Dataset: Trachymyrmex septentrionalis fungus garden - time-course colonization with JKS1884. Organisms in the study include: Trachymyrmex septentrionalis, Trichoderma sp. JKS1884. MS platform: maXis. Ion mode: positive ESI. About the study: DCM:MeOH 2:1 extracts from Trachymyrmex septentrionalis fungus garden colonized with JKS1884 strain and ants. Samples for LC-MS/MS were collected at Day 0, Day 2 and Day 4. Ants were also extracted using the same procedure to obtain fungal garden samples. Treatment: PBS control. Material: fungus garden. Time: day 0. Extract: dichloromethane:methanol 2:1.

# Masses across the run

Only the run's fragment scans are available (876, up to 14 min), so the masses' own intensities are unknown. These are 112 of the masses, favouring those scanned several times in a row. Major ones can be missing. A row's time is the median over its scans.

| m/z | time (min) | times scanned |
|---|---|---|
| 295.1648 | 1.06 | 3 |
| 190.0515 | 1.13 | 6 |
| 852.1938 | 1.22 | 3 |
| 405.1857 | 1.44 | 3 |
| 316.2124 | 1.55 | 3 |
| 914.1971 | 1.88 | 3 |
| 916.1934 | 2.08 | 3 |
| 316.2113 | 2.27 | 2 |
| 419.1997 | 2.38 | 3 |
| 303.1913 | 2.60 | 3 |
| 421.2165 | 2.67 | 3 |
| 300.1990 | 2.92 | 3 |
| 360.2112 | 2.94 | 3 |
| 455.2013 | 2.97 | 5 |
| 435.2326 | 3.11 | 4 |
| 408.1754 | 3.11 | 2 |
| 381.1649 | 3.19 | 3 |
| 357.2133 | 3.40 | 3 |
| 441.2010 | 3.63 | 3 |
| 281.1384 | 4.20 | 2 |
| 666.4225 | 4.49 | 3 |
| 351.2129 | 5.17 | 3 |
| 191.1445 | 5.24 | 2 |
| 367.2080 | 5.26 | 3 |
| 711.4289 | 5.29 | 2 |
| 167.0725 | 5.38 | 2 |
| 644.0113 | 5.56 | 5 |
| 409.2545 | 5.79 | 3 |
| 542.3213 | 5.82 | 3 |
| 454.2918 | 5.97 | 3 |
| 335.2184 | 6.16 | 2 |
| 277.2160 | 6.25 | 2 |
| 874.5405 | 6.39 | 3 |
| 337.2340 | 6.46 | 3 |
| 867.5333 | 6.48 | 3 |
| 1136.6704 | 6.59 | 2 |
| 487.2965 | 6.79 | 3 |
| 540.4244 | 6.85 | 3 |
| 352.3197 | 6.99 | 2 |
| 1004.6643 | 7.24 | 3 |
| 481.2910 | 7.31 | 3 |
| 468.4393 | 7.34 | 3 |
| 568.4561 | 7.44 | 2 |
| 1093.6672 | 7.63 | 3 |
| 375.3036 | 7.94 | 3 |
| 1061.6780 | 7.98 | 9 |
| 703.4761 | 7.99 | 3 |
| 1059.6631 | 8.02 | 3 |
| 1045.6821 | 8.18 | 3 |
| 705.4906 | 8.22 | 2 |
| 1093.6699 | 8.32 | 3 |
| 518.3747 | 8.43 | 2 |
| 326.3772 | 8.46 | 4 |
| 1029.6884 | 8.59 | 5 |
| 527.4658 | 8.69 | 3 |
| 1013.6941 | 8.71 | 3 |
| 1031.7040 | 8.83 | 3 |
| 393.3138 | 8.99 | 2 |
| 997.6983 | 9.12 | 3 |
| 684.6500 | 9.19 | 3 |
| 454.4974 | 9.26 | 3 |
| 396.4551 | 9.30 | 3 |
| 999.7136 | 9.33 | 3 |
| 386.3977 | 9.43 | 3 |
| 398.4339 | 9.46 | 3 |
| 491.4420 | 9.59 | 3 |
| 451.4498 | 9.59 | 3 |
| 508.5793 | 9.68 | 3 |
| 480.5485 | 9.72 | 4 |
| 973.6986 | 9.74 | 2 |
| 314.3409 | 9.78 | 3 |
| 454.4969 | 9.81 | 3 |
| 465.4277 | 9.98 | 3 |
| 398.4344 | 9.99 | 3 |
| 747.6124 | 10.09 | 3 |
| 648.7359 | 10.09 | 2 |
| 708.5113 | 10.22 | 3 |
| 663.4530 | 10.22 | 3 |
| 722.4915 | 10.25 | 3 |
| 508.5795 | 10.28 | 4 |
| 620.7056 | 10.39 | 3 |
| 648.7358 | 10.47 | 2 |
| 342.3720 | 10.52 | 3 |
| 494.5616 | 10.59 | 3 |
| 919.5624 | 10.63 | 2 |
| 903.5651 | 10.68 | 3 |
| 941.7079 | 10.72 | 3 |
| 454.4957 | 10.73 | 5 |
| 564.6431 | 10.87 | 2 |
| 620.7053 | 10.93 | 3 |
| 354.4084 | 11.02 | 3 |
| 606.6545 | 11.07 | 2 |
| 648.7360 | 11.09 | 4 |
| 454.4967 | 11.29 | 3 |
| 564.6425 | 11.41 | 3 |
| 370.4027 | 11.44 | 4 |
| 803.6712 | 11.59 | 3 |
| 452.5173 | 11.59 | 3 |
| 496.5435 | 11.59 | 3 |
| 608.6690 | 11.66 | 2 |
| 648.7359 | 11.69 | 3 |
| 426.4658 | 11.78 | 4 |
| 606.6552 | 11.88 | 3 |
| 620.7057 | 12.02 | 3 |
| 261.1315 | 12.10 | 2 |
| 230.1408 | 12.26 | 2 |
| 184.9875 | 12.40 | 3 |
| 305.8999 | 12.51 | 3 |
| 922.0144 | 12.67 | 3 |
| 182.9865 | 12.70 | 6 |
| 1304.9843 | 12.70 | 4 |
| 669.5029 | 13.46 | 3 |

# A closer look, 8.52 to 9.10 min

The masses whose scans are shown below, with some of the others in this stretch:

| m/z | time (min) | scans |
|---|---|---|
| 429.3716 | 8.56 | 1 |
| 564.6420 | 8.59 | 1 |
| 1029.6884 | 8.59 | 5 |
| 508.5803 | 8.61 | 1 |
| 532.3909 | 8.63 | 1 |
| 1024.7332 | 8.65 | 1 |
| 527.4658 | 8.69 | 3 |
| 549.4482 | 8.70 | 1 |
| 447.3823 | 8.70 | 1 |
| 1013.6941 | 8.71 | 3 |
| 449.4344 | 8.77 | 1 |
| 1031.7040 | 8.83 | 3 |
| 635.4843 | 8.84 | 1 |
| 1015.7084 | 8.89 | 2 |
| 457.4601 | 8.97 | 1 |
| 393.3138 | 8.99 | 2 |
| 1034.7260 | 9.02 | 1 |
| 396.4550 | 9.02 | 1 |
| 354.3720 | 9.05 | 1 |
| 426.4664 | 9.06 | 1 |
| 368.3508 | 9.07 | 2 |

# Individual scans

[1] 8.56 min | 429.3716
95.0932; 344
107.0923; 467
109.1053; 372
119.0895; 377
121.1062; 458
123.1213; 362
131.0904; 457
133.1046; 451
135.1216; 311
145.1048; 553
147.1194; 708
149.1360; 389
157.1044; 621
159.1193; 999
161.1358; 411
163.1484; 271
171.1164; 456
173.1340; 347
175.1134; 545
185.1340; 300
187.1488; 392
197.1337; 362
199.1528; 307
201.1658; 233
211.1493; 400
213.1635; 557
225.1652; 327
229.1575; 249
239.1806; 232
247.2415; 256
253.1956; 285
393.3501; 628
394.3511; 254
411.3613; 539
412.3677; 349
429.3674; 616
Low-mass fragments fit 173.1340 C13H17+, 163.1484 C12H19+.

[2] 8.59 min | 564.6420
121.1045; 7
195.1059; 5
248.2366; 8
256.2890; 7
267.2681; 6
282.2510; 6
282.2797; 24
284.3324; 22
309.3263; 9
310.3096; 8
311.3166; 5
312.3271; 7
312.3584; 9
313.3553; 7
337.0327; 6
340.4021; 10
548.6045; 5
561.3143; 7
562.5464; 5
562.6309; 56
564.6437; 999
Best ion formula, uncertain: C39H82N+.

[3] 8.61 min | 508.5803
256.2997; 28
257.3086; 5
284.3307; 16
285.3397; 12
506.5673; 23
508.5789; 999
Formula candidates: C35H74N+ 0.58.

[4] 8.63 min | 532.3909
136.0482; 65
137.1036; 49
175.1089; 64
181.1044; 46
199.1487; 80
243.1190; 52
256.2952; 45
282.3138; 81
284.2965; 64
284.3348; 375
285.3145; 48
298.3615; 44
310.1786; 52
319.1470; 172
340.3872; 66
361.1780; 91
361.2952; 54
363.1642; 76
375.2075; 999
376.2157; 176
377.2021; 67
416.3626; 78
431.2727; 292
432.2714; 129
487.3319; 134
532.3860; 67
Best ion formula, uncertain: C32H55NO3P+. This scan alone may not settle the call.

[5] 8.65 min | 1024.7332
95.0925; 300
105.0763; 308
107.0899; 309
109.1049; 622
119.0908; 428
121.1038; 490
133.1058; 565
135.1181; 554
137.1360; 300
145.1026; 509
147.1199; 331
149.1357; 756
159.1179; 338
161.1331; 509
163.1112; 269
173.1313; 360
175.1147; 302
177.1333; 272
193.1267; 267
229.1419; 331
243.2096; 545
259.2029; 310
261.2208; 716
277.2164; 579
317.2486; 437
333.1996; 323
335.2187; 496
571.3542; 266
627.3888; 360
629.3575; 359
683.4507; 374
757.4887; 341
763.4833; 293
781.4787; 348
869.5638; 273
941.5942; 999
Low-mass fragments fit 161.1331 C12H17+, 159.1179 C12H15+, 145.1026 C11H13+, 135.1181 C10H15+.

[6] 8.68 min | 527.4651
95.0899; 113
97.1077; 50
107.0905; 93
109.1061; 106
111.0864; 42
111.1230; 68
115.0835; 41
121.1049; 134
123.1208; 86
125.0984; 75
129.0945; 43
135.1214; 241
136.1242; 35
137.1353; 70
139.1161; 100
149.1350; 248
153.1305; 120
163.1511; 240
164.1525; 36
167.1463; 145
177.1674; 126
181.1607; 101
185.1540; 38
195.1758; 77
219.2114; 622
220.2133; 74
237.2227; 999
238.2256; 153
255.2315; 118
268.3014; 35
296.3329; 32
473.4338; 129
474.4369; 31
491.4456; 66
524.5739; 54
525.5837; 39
Best ion formula, uncertain: C32H63O5+. This scan alone may not settle the call. Estimated probability 0.89.

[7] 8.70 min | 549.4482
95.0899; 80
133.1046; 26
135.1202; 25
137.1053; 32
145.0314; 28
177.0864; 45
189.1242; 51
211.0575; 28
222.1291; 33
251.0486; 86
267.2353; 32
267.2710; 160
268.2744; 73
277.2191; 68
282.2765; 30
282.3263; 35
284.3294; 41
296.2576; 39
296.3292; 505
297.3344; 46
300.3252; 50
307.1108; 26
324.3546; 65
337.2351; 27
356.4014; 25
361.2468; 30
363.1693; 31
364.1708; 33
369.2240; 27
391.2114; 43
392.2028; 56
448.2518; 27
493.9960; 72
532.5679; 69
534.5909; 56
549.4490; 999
Ion formula C32H62NaO5+; adduct and structure open. Another ion of the same compound would help confirm this.

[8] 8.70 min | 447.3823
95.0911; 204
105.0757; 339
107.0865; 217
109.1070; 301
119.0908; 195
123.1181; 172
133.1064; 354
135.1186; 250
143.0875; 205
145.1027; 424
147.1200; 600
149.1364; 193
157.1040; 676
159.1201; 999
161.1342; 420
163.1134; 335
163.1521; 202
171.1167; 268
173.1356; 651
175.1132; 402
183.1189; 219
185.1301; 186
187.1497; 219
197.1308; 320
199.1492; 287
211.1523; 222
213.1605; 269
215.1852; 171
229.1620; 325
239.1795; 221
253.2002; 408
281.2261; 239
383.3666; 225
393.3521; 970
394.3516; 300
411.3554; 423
Losses from the precursor: 3 H2O to 393.3521. Ion formula C29H51O3+; adduct and structure open. Another ion of the same compound would help confirm this. Much of the strong signal is not assigned to this ion.

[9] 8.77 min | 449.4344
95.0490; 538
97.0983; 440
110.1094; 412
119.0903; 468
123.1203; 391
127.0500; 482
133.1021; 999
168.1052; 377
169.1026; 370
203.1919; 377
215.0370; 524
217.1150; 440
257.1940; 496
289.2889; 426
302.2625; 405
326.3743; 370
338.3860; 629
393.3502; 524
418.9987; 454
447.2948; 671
Best ion formula, uncertain: C30H57O2+. Another ion of the same compound would help confirm this. Much of the strong signal is not assigned to this ion.

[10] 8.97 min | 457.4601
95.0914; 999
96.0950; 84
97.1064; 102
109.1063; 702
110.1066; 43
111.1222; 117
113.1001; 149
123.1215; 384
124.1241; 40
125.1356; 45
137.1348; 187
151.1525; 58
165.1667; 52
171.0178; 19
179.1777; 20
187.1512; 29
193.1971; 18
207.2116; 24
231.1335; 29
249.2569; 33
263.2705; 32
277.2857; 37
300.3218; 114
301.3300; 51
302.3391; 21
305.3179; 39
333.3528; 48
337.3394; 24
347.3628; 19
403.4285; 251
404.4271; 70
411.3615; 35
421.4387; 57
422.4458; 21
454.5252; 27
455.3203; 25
Best ion formula, uncertain: C29H61O3+. Another ion of the same compound would help confirm this. Much of the strong signal is not assigned to this ion.

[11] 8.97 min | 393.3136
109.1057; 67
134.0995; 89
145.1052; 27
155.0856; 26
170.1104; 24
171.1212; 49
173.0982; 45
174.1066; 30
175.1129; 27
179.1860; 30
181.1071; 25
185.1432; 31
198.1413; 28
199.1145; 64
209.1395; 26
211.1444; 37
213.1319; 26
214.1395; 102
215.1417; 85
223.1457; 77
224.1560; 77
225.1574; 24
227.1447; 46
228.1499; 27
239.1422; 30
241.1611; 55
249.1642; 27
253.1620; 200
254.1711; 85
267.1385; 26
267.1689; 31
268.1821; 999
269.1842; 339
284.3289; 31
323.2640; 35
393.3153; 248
Best ion formula, uncertain: C28H41O+. This scan alone may not settle the call. Estimated probability 0.82.

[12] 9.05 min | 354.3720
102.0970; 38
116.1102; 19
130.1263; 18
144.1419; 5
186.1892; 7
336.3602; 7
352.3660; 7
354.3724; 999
Best ion formula, uncertain: C23H48NO+.

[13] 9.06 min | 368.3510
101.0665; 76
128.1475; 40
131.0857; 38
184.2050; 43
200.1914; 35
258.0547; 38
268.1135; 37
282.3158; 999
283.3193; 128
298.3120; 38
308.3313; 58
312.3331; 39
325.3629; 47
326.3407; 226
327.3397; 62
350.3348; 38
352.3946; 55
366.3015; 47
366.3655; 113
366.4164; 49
Ion formula C23H46NO2+; adduct and structure open. This scan alone may not settle the call. Estimated probability 0.94.

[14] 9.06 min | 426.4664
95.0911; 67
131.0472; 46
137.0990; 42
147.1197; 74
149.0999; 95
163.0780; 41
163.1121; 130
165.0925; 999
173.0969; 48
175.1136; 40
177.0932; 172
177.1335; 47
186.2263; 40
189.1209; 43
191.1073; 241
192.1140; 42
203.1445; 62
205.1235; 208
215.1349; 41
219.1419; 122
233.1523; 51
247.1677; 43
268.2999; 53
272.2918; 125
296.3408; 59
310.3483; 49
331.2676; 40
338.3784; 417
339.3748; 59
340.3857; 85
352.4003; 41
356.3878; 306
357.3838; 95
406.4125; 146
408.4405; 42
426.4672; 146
Best ion formula, uncertain: C28H60NO+. This scan alone may not settle the call. Much of the strong signal is not assigned to this ion.

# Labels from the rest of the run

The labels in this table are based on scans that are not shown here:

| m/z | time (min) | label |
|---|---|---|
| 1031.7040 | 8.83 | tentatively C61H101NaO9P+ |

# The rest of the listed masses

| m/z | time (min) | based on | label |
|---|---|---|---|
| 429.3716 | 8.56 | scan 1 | not assigned |
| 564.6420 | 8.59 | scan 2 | tentatively C39H82N+ |
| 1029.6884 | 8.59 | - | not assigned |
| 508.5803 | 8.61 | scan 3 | not assigned |
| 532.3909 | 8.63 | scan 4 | tentatively C32H55NO3P+ |
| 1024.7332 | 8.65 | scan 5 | not assigned |
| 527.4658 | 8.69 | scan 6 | tentatively C32H63O5+ |
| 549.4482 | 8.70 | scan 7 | probably C32H62NaO5+ |
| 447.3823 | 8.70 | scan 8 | probably C29H51O3+ (the spectrum may be mixed) |
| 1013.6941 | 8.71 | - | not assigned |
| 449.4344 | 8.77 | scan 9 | tentatively C30H57O2+ (the spectrum may be mixed) |
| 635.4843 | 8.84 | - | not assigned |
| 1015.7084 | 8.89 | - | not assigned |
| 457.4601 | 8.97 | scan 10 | tentatively C29H61O3+ (the spectrum may be mixed) |
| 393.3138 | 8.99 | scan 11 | tentatively C28H41O+ |
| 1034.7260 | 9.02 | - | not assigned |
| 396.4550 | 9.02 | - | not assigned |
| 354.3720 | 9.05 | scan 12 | tentatively C23H48NO+ |
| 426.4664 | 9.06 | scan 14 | tentatively C28H60NO+ (the spectrum may be mixed) |
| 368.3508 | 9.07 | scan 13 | probably C23H46NO2+ |